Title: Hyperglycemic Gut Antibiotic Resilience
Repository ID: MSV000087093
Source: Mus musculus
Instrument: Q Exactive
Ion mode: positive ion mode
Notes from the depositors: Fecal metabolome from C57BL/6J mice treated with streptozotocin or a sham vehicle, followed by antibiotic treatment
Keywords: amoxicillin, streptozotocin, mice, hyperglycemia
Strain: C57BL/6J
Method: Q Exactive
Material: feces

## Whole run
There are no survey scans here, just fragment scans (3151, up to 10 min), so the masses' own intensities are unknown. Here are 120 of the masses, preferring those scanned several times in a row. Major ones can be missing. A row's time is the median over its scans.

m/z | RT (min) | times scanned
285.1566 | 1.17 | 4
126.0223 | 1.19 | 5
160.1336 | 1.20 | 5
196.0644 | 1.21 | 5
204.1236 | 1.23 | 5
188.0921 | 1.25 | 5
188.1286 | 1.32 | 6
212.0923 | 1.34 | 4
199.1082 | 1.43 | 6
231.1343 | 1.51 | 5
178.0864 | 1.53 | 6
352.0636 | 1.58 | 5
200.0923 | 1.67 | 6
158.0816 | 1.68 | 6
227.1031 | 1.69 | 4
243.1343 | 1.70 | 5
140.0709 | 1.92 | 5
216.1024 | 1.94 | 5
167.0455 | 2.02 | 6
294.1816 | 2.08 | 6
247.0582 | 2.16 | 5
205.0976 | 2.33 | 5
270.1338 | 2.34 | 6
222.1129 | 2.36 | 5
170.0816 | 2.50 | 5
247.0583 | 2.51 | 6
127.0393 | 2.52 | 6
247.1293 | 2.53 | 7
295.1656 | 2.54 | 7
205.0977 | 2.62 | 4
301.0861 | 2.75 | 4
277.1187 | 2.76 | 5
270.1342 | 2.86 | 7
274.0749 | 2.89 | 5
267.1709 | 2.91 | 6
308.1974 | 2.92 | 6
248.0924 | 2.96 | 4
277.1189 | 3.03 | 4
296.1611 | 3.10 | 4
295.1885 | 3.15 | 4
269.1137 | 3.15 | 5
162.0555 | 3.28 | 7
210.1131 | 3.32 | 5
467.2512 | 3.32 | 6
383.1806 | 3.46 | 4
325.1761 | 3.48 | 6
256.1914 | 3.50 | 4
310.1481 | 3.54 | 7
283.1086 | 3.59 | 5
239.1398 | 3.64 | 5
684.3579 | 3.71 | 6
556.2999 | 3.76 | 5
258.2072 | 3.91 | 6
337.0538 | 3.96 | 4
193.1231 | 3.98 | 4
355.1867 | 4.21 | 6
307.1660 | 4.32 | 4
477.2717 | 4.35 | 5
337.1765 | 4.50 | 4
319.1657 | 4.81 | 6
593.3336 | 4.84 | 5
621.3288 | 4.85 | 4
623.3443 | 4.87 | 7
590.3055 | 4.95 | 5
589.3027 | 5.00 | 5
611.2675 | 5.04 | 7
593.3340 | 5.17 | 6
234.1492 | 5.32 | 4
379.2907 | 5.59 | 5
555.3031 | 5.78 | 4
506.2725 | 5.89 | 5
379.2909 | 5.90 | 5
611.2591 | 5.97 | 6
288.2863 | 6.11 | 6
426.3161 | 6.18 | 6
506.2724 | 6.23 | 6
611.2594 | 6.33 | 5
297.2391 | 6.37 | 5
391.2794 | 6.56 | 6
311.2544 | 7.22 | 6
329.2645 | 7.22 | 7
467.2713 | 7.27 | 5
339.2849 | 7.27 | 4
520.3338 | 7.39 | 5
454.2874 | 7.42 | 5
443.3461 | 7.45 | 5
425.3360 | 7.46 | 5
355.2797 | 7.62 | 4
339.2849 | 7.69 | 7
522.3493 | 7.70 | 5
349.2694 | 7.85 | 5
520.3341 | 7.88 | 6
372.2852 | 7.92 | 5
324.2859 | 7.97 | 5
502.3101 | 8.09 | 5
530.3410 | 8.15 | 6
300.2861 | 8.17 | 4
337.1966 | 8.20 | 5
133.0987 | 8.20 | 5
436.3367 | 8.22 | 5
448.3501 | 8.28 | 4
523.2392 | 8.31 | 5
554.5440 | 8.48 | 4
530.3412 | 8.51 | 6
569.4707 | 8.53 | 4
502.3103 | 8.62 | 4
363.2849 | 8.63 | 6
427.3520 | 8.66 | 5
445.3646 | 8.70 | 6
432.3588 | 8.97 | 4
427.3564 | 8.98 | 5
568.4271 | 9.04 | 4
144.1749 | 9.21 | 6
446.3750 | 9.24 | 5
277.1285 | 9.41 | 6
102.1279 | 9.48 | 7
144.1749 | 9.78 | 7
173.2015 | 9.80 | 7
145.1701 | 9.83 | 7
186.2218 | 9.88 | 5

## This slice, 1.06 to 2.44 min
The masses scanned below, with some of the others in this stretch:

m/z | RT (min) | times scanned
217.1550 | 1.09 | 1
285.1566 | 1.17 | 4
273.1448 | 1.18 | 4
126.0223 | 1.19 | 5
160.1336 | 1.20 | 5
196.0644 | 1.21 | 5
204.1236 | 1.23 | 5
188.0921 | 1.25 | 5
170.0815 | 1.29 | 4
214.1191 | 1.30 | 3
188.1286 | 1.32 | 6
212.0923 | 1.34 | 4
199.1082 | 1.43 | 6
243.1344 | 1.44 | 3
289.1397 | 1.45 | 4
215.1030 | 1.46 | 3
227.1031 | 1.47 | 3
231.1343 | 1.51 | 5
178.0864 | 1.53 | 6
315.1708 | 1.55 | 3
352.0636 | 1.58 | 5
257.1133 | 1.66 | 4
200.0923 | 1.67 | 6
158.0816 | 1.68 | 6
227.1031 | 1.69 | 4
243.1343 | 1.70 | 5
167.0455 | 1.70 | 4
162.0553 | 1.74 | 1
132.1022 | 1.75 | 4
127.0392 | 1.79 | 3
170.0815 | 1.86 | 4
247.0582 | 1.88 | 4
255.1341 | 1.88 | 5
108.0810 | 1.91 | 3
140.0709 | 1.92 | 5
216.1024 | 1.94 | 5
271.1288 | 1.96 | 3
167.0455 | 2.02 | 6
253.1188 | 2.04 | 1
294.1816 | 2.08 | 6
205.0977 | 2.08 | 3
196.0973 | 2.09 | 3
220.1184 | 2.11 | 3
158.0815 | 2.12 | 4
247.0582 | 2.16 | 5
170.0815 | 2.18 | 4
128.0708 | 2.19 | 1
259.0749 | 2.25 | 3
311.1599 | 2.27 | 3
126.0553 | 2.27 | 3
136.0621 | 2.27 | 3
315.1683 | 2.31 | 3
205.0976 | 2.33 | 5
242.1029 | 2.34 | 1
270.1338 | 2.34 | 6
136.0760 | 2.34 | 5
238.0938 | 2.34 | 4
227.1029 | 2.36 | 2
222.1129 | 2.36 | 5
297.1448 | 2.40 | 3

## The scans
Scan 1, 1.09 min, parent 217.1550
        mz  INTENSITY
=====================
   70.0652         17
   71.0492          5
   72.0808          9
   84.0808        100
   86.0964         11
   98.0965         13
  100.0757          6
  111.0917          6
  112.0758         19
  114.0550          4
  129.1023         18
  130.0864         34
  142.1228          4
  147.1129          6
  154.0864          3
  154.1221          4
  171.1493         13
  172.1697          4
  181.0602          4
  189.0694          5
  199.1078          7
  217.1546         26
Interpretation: C10H21N2O3+; most likely C10H20N2O3 as [M+H]+. No structure assigned.
Annotated peaks:
- 217.1546 = precursor
- 171.1493 = C9H19N2O+ (loss of CH2O2)
- 147.1129 = C6H15N2O2+ (loss of C4H6O)
- 130.0864 = C6H12NO2+ (loss of C4H9NO)
- 129.1023 = C6H13N2O+ (loss of C4H8O2)
- 112.0758 = C6H10NO+ (loss of C4H11NO2)
- 111.0917 = C6H11N2+ (loss of C4H10O3)
- 100.0757 = C5H10NO+ (loss of C5H11NO2)
- 98.0965 = C6H12N+ (loss of C4H9NO3)
- 86.0964 = C5H12N+ (loss of C5H9NO3)
- 84.0808 = C5H10N+ (loss of C5H11NO3)
- 72.0808 = C4H10N+ (loss of C6H11NO3)
- 71.0492 = C4H7O+ (loss of C6H14N2O2)
- 70.0652 = C4H8N+ (loss of C6H13NO3)
Possible structures for C10H20N2O3 [M+H]+ (probability):
- Lys-C4:0, CCCC(=O)NC(CCCCN)C(=O)O: 0.12
- none of these: 0.88

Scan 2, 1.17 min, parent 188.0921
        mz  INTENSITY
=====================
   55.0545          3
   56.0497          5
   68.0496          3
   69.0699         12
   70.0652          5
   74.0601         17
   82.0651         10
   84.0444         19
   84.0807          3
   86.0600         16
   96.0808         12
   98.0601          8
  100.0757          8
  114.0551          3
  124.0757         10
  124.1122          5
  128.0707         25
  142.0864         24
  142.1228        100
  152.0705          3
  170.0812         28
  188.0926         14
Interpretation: Composition C8H14NO4+; not identified further.
Annotated peaks:
- 188.0926 = precursor
- 170.0812 = C8H12NO3+ (loss of H2O)
- 142.0864 = C7H12NO2+ (loss of CH2O2)
- 128.0707 = C6H10NO2+ (loss of C2H4O2)
- 124.0757 = C7H10NO+ (loss of CH2O2 + H2O)
- 100.0757 = C5H10NO+ (loss of C3H4O3)
- 98.0601 = C5H8NO+ (loss of C3H6O3)
- 96.0808 = C6H10N+ (loss of C2H4O4)
- 86.0600 = C4H8NO+ (loss of C4H6O3)
- 84.0444 = C4H6NO+ (loss of C4H8O3)
- 82.0651 = C5H8N+ (loss of C3H6O4)
- 74.0601 = C3H8NO+ (loss of C5H6O3)
- 70.0652 = C4H8N+ (loss of C4H6O4)
- 69.0699 = C5H9+ (loss of C3H5NO4)
- 56.0497 = C3H6N+ (loss of C5H8O4)
Possible structures for C8H15NO5 [M+H-H2O]+ (probability):
- CCC(NC(C(=O)O)C(C)O)C(=O)O: 0.16
- none of these: 0.84

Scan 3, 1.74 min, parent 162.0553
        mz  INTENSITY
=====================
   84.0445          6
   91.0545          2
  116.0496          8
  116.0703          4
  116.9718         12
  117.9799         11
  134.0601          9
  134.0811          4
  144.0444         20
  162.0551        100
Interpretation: C9H8NO2+; most likely C9H7NO2 as [M+H]+. No structure assigned.
Annotated peaks:
- 162.0551 = precursor
- 144.0444 = C9H6NO+ (loss of H2O)
- 134.0601 = C8H8NO+ (loss of CO)
- 116.0496 = C8H6N+ (loss of CH2O2)
- 91.0545 = C7H7+ (loss of C2HNO2)
Possible structures for C9H7NO2 [M+H]+ (probability):
- 2,4-Quinolinediol, Oc1cc(O)c2ccccc2n1: 0.06
- 2,8-Quinolinediol, O=c1ccc2cccc(O)c2[nH]1: 0.06
- quinoline-2,6-diol, Oc1ccc2nc(O)ccc2c1: 0.05
- none of these: 0.83

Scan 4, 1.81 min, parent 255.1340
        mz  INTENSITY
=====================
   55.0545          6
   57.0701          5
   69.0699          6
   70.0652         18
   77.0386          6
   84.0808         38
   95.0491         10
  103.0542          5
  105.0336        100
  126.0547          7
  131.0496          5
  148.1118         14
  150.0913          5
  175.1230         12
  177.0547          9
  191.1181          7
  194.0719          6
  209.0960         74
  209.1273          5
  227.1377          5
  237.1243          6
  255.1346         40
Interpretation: Composition C12H19N2O4+; not identified further. Possibly formed in the source.
Annotated peaks:
- 255.1346 = precursor
- 237.1243 = C12H17N2O3+ (loss of H2O)
- 227.1377 = C11H19N2O3+ (loss of CO)
- 209.1273 = C11H17N2O2+ (loss of CH2O2)
- 191.1181 = C11H15N2O+ (loss of CH2O2 + H2O)
- 177.0547 = C10H9O3+
- 175.1230 = C11H15N2+ (loss of CH4O4)
- 150.0913 = C9H12NO+ (loss of C3H7NO3)
- 148.1118 = C10H14N+ (loss of C2H5NO4)
- 131.0496 = C9H7O+
- 126.0547 = C6H8NO2+ (loss of C6H11NO2)
- 105.0336 = C7H5O+ (loss of C5H14N2O3)
- 103.0542 = C8H7+ (loss of C4H12N2O4)
- 95.0491 = C6H7O+ (loss of C6H12N2O3)
- 84.0808 = C5H10N+ (loss of C7H9NO4)
- 77.0386 = C6H5+ (loss of C6H14N2O4)
- 70.0652 = C4H8N+ (loss of C8H11NO4)
- 69.0699 = C5H9+ (loss of C7H10N2O4)
- 57.0701 = C4H9+ (loss of C8H10N2O4)
- 55.0545 = C4H7+

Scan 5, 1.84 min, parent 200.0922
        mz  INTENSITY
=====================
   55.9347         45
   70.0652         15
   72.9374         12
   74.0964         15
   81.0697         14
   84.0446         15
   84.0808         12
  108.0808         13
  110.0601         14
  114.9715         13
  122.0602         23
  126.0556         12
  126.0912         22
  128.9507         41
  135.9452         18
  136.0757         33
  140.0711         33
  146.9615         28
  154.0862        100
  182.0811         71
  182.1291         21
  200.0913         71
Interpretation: Composition C9H14NO4+; not identified further.
Annotated peaks:
- 200.0913 = precursor
- 182.0811 = C9H12NO3+ (loss of H2O)
- 154.0862 = C8H12NO2+ (loss of CH2O2)
- 140.0711 = C7H10NO2+ (loss of C2H4O2)
- 136.0757 = C8H10NO+ (loss of CH2O2 + H2O)
- 126.0912 = C7H12NO+ (loss of C2H2O3)
- 126.0556 = C6H8NO2+ (loss of C3H6O2)
- 122.0602 = C7H8NO+ (loss of C2H6O3)
- 110.0601 = C6H8NO+ (loss of C3H6O3)
- 108.0808 = C7H10N+ (loss of C2H4O4)
- 84.0808 = C5H10N+ (loss of C4H4O4)
- 84.0446 = C4H6NO+ (loss of C5H8O3)
- 81.0697 = C6H9+ (loss of C3H5NO4)
- 70.0652 = C4H8N+ (loss of C5H6O4)

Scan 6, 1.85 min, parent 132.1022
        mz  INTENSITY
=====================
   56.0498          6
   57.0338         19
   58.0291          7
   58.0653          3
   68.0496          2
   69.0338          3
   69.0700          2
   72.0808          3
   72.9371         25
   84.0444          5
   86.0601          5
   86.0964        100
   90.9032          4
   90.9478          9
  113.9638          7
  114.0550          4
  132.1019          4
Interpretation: Composition C6H14NO2+; not identified further. Possibly formed in the source.
Annotated peaks:
- 132.1019 = precursor
- 86.0964 = C5H12N+ (loss of CH2O2)
- 86.0601 = C4H8NO+ (loss of C2H6O)
- 84.0444 = C4H6NO+
- 58.0291 = C2H4NO+ (loss of C4H10O)
- 57.0338 = C3H5O+ (loss of C3H9NO)
- 56.0498 = C3H6N+ (loss of C3H8O2)

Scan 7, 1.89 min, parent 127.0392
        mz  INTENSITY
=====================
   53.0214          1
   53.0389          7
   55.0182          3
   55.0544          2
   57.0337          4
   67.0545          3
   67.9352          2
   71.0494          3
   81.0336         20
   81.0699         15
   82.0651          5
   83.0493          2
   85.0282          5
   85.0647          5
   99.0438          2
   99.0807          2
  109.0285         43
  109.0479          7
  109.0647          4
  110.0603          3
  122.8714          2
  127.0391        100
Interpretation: Composition C6H7O3+; not identified further.
Annotated peaks:
- 127.0391 = precursor
- 109.0285 = C6H5O2+ (loss of H2O)
- 99.0438 = C5H7O2+ (loss of CO)
- 85.0282 = C4H5O2+ (loss of C2H2O)
- 83.0493 = C5H7O+ (loss of CO2)
- 81.0336 = C5H5O+ (loss of CH2O2)
- 71.0494 = C4H7O+ (loss of C2O2)
- 57.0337 = C3H5O+ (loss of C3H2O2)
- 55.0544 = C4H7+ (loss of C2O3)
- 55.0182 = C3H3O+ (loss of C3H4O2)
- 53.0389 = C4H5+ (loss of C2H2O3)

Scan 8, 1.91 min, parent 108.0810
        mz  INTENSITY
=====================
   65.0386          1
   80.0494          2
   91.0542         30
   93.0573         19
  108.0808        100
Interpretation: C7H10N+; most likely C7H9N as [M+H]+. No structure assigned. Likely class: Benzene and substituted derivatives.
Annotated peaks:
- 108.0808 = precursor
- 93.0573 = C6H7N+•
- 91.0542 = C7H7+ (loss of NH3)
- 80.0494 = C5H6N+ (loss of C2H4)
- 65.0386 = C5H5+ (loss of C2H5N)
Possible structures for C7H9N [M+H]+ (probability):
- o-Toluidine, Cc1ccccc1N: 0.17
- 4-Methylaniline, Cc1ccc(N)cc1: 0.13
- none of these: 0.70

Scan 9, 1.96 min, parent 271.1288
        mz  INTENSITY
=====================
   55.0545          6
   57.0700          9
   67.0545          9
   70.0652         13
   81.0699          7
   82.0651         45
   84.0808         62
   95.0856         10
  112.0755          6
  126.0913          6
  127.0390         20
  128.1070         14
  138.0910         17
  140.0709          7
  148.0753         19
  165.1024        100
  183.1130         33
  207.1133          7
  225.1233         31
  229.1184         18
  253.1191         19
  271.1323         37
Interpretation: Composition C12H19N2O5+; not identified further. Likely class: Carboxylic acids and derivatives.
Annotated peaks:
- 253.1191 = C12H17N2O4+ (loss of H2O)
- 229.1184 = C10H17N2O4+ (loss of C2H2O)
- 225.1233 = C11H17N2O3+ (loss of CH2O2)
- 207.1133 = C11H15N2O2+ (loss of CH2O2 + H2O)
- 183.1130 = C9H15N2O2+ (loss of C3H4O3)
- 165.1024 = C9H13N2O+ (loss of C3H6O4)
- 148.0753 = C9H10NO+ (loss of C3H9NO4)
- 140.0709 = C7H10NO2+ (loss of C5H9NO3)
- 138.0910 = C8H12NO+ (loss of C4H7NO4)
- 128.1070 = C7H14NO+ (loss of C5H5NO4)
- 127.0390 = C6H7O3+ (loss of C6H12N2O2)
- 126.0913 = C7H12NO+ (loss of C5H7NO4)
- 112.0755 = C6H10NO+ (loss of C6H9NO4)
- 95.0856 = C7H11+ (loss of C5H8N2O5)
- 84.0808 = C5H10N+ (loss of C7H9NO5)
- 82.0651 = C5H8N+ (loss of C7H11NO5)
- 81.0699 = C6H9+ (loss of C6H10N2O5)
- 70.0652 = C4H8N+
- 67.0545 = C5H7+
- 57.0700 = C4H9+
- 55.0545 = C4H7+

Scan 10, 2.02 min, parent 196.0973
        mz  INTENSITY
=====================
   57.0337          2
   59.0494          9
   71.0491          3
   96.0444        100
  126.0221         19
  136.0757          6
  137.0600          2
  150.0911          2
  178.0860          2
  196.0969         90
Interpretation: Composition C10H14NO3+; not identified further.
Annotated peaks:
- 196.0969 = precursor
- 136.0757 = C8H10NO+ (loss of C2H4O2)
- 96.0444 = C5H6NO+ (loss of C5H8O2)
- 59.0494 = C3H7O+ (loss of C7H7NO2)

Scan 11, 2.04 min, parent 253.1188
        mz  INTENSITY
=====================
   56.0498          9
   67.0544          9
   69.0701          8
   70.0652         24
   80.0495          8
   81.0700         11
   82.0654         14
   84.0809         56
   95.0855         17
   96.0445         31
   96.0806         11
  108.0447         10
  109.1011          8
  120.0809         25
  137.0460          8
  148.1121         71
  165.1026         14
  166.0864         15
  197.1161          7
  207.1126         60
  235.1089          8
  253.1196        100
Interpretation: Composition C12H17N2O4+; not identified further.
Annotated peaks:
- 253.1196 = precursor
- 235.1089 = C12H15N2O3+ (loss of H2O)
- 207.1126 = C11H15N2O2+ (loss of CH2O2)
- 197.1161 = C11H17O3+ (loss of CN2O)
- 166.0864 = C9H12NO2+ (loss of C3H5NO2)
- 165.1026 = C9H13N2O+ (loss of C3H4O3)
- 148.1121 = C10H14N+ (loss of C2H3NO4)
- 120.0809 = C8H10N+ (loss of C4H7NO4)
- 109.1011 = C8H13+ (loss of C4H4N2O4)
- 108.0447 = C6H6NO+ (loss of C6H11NO3)
- 96.0806 = C6H10N+ (loss of C6H7NO4)
- 96.0445 = C5H6NO+ (loss of C7H11NO3)
- 95.0855 = C7H11+ (loss of C5H6N2O4)
- 84.0809 = C5H10N+ (loss of C7H7NO4)
- 82.0654 = C5H8N+ (loss of C7H9NO4)
- 81.0700 = C6H9+ (loss of C6H8N2O4)
- 80.0495 = C5H6N+ (loss of C7H11NO4)
- 70.0652 = C4H8N+ (loss of C8H9NO4)
- 69.0701 = C5H9+ (loss of C7H8N2O4)
- 67.0544 = C5H7+ (loss of C7H10N2O4)
- 56.0498 = C3H6N+ (loss of C9H11NO4)

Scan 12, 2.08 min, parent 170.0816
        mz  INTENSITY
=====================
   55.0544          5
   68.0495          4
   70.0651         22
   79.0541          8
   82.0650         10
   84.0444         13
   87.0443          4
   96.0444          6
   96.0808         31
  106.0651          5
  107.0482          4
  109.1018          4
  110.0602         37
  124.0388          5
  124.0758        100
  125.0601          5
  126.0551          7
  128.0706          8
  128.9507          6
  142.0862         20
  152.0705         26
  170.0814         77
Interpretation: Composition C8H12NO3+; not identified further.
Annotated peaks:
- 170.0814 = precursor
- 152.0705 = C8H10NO2+ (loss of H2O)
- 142.0862 = C7H12NO2+ (loss of CO)
- 128.0706 = C6H10NO2+ (loss of C2H2O)
- 126.0551 = C6H8NO2+ (loss of C2H4O)
- 125.0601 = C7H9O2+ (loss of CH3NO)
- 124.0758 = C7H10NO+ (loss of CH2O2)
- 124.0388 = C6H6NO2+ (loss of C2H6O)
- 110.0602 = C6H8NO+ (loss of C2H4O2)
- 106.0651 = C7H8N+ (loss of CH2O2 + H2O)
- 96.0808 = C6H10N+ (loss of C2H2O3)
- 96.0444 = C5H6NO+ (loss of C3H6O2)
- 87.0443 = C4H7O2+ (loss of C4H5NO)
- 84.0444 = C4H6NO+ (loss of C4H6O2)
- 82.0650 = C5H8N+ (loss of C3H4O3)
- 79.0541 = C6H7+ (loss of C2H5NO3)
- 70.0651 = C4H8N+ (loss of C4H4O3)
- 55.0544 = C4H7+ (loss of C4H5NO3)

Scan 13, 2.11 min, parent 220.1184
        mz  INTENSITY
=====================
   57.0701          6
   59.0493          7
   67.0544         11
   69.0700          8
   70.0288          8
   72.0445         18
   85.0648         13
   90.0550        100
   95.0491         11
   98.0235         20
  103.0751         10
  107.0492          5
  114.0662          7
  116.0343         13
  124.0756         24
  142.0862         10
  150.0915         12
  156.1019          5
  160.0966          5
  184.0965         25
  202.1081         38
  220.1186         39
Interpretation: [M+H]+, C9H17NO5, CC(C)(CO)C(O)C(=O)NCCC(=O)O, pantothenic acid [level 2].
Annotated peaks:
- 220.1186 = precursor
- 202.1081 = C9H16NO4+ (loss of H2O)
- 184.0965 = C9H14NO3+ (loss of 2 H2O)
- 160.0966 = C7H14NO3+ (loss of C2H4O2)
- 156.1019 = C8H14NO2+ (loss of CH2O2 + H2O)
- 142.0862 = C7H12NO2+ (loss of C2H6O3)
- 124.0756 = C7H10NO+
- 116.0343 = C4H6NO3+ (loss of C5H12O2)
- 103.0751 = C5H11O2+ (loss of C4H7NO3)
- 98.0235 = C4H4NO2+
- 95.0491 = C6H7O+
- 90.0550 = C3H8NO2+ (loss of C6H10O3)
- 85.0648 = C5H9O+ (loss of C4H9NO4)
- 72.0445 = C3H6NO+ (loss of C6H12O4)
- 70.0288 = C3H4NO+ (loss of C6H14O4)
- 69.0700 = C5H9+ (loss of C4H9NO5)
- 67.0544 = C5H7+ (loss of C4H11NO5)
- 59.0493 = C3H7O+ (loss of C6H11NO4)
- 57.0701 = C4H9+ (loss of C5H9NO5)

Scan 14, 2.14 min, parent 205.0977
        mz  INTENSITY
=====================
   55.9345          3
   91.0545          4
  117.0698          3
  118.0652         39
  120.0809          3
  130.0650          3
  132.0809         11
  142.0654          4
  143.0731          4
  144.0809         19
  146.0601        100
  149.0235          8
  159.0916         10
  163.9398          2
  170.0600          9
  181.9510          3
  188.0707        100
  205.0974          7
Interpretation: Level 2: Tryptophan | C11H12N2O2 | [M+H]+ | NC(Cc1c[nH]c2ccccc12)C(=O)O Isomers are not excluded.
Annotated peaks:
- 205.0974 = precursor
- 188.0707 = C11H10NO2+ (loss of NH3)
- 170.0600 = C11H8NO+ (loss of H2O + NH3)
- 159.0916 = C10H11N2+ tryptophan immonium
- 146.0601 = C9H8NO+ (loss of C2H5NO)
- 144.0809 = C10H10N+ (loss of CH3NO2)
- 142.0654 = C10H8N+ (loss of CH5NO2)
- 132.0809 = C9H10N+ (loss of C2H3NO2)
- 130.0650 = C9H8N+ indolylmethyl (quinolinium)
- 118.0652 = C8H8N+ (loss of C3H5NO2)
- 117.0698 = C9H9+ (loss of C2H4N2O2)
- 91.0545 = C7H7+ (loss of C4H6N2O2)

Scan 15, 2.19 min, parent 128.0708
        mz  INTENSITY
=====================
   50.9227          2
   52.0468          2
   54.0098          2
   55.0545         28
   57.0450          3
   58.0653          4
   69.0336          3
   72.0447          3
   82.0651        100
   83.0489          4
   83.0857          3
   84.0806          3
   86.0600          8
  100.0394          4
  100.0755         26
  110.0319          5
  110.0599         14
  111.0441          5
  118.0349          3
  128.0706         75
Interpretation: Composition C6H10NO2+; not identified further.
Annotated peaks:
- 128.0706 = precursor
- 111.0441 = C6H7O2+ (loss of NH3)
- 110.0599 = C6H8NO+ (loss of H2O)
- 100.0755 = C5H10NO+ (loss of CO)
- 100.0394 = C4H6NO2+ (loss of C2H4)
- 86.0600 = C4H8NO+ (loss of C2H2O)
- 83.0489 = C5H7O+ (loss of CH3NO)
- 82.0651 = C5H8N+ (loss of CH2O2)
- 55.0545 = C4H7+ (loss of C2H3NO2)

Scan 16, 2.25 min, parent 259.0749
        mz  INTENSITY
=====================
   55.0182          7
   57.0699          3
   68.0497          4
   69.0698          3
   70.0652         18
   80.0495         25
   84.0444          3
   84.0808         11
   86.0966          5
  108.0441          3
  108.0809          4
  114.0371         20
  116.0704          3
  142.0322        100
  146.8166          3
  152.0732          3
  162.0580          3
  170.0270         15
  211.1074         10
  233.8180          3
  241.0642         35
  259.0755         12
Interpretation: C10H15N2O4S+; most likely C10H14N2O4S as [M+H]+. No structure assigned.
Annotated peaks:
- 259.0755 = precursor
- 241.0642 = C10H13N2O3S+ (loss of H2O)
- 211.1074 = C10H15N2O3+ (loss of OS)
- 170.0270 = C7H8NO2S+ (loss of C3H7NO2)
- 142.0322 = C6H8NOS+ (loss of C4H7NO3)
- 114.0371 = C5H8NS+ (loss of C5H7NO4)
- 86.0966 = C5H12N+ (loss of C5H3NO4S)
- 84.0808 = C5H10N+ (loss of C5H5NO4S)
- 80.0495 = C5H6N+ (loss of C5H9NO4S)
- 70.0652 = C4H8N+ (loss of C6H7NO4S)
- 68.0497 = C4H6N+ (loss of C6H9NO4S)
- 55.0182 = C3H3O+

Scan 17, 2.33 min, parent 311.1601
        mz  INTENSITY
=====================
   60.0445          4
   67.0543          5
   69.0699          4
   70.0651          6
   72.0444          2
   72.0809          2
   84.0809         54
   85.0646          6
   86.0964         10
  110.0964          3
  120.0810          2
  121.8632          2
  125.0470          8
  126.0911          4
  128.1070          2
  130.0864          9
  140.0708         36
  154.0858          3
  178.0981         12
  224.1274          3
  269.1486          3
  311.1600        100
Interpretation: C15H23N2O5+; most likely C15H22N2O5 as [M+H]+. No structure assigned.
Annotated peaks:
- 311.1600 = precursor
- 269.1486 = C13H21N2O4+ (loss of C2H2O)
- 224.1274 = C12H18NO3+ (loss of C3H5NO2)
- 178.0981 = C11H14O2+•
- 154.0858 = C8H12NO2+ (loss of C7H11NO3)
- 140.0708 = C7H10NO2+ (loss of C8H13NO3)
- 130.0864 = C6H12NO2+ (loss of C9H11NO3)
- 126.0911 = C7H12NO+ (loss of C8H11NO4)
- 125.0470 = C6H7NO2+•
- 120.0810 = C8H10N+ (loss of C7H13NO5)
- 110.0964 = C7H12N+
- 86.0964 = C5H12N+
- 85.0646 = C5H9O+
- 84.0809 = C5H10N+
- 72.0444 = C3H6NO+
- 70.0651 = C4H8N+
- 69.0699 = C5H9+
- 67.0543 = C5H7+
- 60.0445 = C2H6NO+
Possible structures for C15H22N2O5 [M+H]+ (probability):
- COc1cn(CCCCC(NC(C)=O)C(=O)O)c(C)cc1=O (in silico): 0.07
- CCc1c(O)c(=O)ccn1CCCCC(NC(C)=O)C(=O)O (in silico): 0.03
- none of these: 0.90

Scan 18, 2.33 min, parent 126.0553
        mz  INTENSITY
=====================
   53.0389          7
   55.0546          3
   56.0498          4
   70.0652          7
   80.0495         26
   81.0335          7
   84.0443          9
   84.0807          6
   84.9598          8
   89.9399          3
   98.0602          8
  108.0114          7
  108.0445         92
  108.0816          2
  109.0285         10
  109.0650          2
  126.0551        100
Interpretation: Composition C6H8NO2+; not identified further.
Annotated peaks:
- 126.0551 = precursor
- 109.0285 = C6H5O2+ (loss of NH3)
- 108.0445 = C6H6NO+ (loss of H2O)
- 98.0602 = C5H8NO+ (loss of CO)
- 84.0443 = C4H6NO+ (loss of C2H2O)
- 81.0335 = C5H5O+ (loss of CH3NO)
- 80.0495 = C5H6N+ (loss of CH2O2)
- 70.0652 = C4H8N+ (loss of C2O2)
- 53.0389 = C4H5+ (loss of C2H3NO2)

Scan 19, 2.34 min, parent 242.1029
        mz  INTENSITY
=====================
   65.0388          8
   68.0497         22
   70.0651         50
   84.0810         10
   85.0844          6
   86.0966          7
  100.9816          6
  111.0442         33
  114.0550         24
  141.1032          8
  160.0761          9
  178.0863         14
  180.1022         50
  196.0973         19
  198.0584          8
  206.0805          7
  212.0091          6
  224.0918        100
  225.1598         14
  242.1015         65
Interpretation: C11H16NO5+; most likely C11H15NO5 as [M+H]+. No structure assigned.
Annotated peaks:
- 242.1015 = precursor
- 224.0918 = C11H14NO4+ (loss of H2O)
- 206.0805 = C11H12NO3+ (loss of 2 H2O)
- 196.0973 = C10H14NO3+ (loss of CH2O2)
- 180.1022 = C10H14NO2+ (loss of CH2O3)
- 178.0863 = C10H12NO2+ (loss of CH2O2 + H2O)
- 160.0761 = C10H10NO+
- 114.0550 = C5H8NO2+ (loss of C6H8O3)
- 111.0442 = C6H7O2+ (loss of C5H9NO3)
- 86.0966 = C5H12N+ (loss of C6H4O5)
- 84.0810 = C5H10N+ (loss of C6H6O5)
- 70.0651 = C4H8N+ (loss of C7H8O5)
- 68.0497 = C4H6N+ (loss of C7H10O5)
- 65.0388 = C5H5+ (loss of C6H11NO5)

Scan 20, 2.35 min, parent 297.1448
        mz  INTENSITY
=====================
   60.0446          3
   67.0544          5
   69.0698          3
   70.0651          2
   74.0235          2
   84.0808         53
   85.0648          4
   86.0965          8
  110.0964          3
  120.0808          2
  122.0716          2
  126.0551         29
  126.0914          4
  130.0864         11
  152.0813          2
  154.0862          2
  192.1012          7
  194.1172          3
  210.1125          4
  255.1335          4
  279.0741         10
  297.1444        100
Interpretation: C14H21N2O5+; most likely C14H20N2O5 as [M+H]+. No structure assigned. Likely class: Carboxylic acids and derivatives.
Annotated peaks:
- 297.1444 = precursor
- 255.1335 = C12H19N2O4+ (loss of C2H2O)
- 210.1125 = C11H16NO3+ (loss of C3H5NO2)
- 194.1172 = C11H16NO2+ (loss of C3H5NO3)
- 192.1012 = C11H14NO2+ (loss of C3H7NO3)
- 154.0862 = C8H12NO2+ (loss of C6H9NO3)
- 130.0864 = C6H12NO2+ (loss of C8H9NO3)
- 126.0914 = C7H12NO+ (loss of C7H9NO4)
- 126.0551 = C6H8NO2+ (loss of C8H13NO3)
- 110.0964 = C7H12N+ (loss of C7H9NO5)
- 86.0965 = C5H12N+
- 85.0648 = C5H9O+
- 84.0808 = C5H10N+
- 74.0235 = C2H4NO2+
- 70.0651 = C4H8N+
- 69.0698 = C5H9+
- 67.0544 = C5H7+
- 60.0446 = C2H6NO+
Possible structures for C14H20N2O5 [M+H]+ (probability):
- CC(=O)NC(CCCCn1ccc(=O)c(O)c1C)C(=O)O (in silico): 0.10
- CC(=O)NC(CCCCn1cc(O)c(=O)cc1C)C(=O)O (in silico): 0.07
- none of these: 0.83

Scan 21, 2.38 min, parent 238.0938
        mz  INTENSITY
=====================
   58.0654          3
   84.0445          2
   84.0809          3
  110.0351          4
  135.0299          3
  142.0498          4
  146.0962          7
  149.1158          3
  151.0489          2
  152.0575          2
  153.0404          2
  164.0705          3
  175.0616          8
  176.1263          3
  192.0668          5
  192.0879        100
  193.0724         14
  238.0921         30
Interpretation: C9H12N5O3+; most likely C9H11N5O3 as [M+H]+. No structure assigned.
Annotated peaks:
- 238.0921 = precursor
- 193.0724 = C8H9N4O2+ (loss of CH3NO)
- 192.0879 = C8H10N5O+ (loss of CH2O2)
- 175.0616 = C8H7N4O+ (loss of CH5NO2)
- 142.0498 = C6H8NO3+ (loss of C3H4N4)
Possible structures for C9H11N5O3 [M+H]+ (probability):
- 2-[(6-oxo-1,7-dihydropurin-2-yl)amino]butanoic acid, CCC(Nc1nc2nc[nH]c2c(=O)[nH]1)C(=O)O: 0.24
- CC(C)(Nc1nc2nc[nH]c2c(=O)[nH]1)C(=O)O: 0.03
- none of these: 0.73

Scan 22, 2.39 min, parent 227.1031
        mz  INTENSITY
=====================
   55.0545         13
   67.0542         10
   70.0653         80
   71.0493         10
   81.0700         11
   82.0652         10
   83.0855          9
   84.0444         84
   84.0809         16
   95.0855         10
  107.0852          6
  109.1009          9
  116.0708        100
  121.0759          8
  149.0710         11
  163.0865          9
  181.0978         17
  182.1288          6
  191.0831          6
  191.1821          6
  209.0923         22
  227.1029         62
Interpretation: [M+H]+ of C10H14N2O4. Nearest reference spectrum PyroGlu-Pro, O=C1CCC(C(=O)N2CCCC2C(=O)O)N1; the fit is partial, so an isomer is as likely.
Annotated peaks:
- 227.1029 = precursor
- 209.0923 = C10H13N2O3+ (loss of H2O)
- 181.0978 = C9H13N2O2+ (loss of CH2O2)
- 116.0708 = C5H10NO2+ (loss of C5H5NO2)
- 84.0809 = C5H10N+ (loss of C5H5NO4)
- 84.0444 = C4H6NO+ (loss of C6H9NO3)
- 70.0653 = C4H8N+ (loss of C6H7NO4)

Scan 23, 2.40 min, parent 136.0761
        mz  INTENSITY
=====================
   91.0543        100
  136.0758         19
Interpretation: Composition C8H10NO+; not identified further.
Annotated peaks:
- 136.0758 = precursor
- 91.0543 = C7H7+ (loss of CH3NO)

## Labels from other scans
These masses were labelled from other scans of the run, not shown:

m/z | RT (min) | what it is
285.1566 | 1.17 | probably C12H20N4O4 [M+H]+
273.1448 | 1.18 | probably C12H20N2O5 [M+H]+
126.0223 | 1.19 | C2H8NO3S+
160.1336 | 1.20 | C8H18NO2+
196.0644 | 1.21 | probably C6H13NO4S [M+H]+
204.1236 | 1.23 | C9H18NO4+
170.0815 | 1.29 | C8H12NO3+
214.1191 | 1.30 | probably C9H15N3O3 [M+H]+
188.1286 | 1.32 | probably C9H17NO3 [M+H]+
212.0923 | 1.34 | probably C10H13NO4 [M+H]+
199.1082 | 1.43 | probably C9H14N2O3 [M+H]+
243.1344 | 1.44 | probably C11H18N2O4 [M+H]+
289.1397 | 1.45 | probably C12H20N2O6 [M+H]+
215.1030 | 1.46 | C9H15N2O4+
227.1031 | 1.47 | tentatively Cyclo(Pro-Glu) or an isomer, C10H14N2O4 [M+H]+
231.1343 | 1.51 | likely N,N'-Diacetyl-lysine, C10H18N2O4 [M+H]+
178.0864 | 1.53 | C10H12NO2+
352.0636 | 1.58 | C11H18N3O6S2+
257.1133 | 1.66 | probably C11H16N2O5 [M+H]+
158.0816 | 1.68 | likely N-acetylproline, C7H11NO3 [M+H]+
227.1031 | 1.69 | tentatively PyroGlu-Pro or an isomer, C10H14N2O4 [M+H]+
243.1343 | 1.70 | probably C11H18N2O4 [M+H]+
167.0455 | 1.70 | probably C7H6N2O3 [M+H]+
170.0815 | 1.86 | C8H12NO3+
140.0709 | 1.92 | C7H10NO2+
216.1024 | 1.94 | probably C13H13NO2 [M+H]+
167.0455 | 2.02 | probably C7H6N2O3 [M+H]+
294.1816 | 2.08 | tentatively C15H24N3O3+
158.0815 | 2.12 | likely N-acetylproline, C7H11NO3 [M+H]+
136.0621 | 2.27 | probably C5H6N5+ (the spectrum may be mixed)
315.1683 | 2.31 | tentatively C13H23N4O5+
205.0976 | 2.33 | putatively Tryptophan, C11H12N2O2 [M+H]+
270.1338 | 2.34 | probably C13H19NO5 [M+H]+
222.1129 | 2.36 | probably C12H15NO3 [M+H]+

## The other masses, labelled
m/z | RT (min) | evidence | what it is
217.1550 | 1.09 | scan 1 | probably C10H20N2O3 [M+H]+
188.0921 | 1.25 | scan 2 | C8H14NO4+
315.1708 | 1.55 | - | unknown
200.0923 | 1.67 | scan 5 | C9H14NO4+
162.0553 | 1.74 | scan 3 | probably C9H7NO2 [M+H]+
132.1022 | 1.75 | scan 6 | C6H14NO2+
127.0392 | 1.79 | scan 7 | C6H7O3+
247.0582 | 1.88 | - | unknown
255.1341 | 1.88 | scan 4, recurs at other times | C12H19N2O4+ (perhaps background, or a peak's tail)
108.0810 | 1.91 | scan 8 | probably C7H9N [M+H]+
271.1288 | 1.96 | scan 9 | C12H19N2O5+
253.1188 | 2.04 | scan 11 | C12H17N2O4+
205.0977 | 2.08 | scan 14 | putatively Tryptophan, C11H12N2O2 [M+H]+
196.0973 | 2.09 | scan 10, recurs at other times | C10H14NO3+ (perhaps background, or a peak's tail)
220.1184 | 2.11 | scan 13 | putatively pantothenic acid, C9H17NO5 [M+H]+
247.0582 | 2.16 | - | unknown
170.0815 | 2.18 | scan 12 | C8H12NO3+
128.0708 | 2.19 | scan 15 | C6H10NO2+
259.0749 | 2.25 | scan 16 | probably C10H14N2O4S [M+H]+
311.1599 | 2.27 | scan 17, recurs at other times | probably C15H22N2O5 [M+H]+ (perhaps background, or a peak's tail)
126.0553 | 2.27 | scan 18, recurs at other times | C6H8NO2+ (perhaps background, or a peak's tail)
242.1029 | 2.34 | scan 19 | probably C11H15NO5 [M+H]+
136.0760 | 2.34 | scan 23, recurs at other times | C8H10NO+ (perhaps background, or a peak's tail)
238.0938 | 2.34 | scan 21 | probably C9H11N5O3 [M+H]+
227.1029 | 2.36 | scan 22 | tentatively PyroGlu-Pro or an isomer, C10H14N2O4 [M+H]+
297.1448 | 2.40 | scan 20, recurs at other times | probably C14H20N2O5 [M+H]+ (perhaps background, or a peak's tail)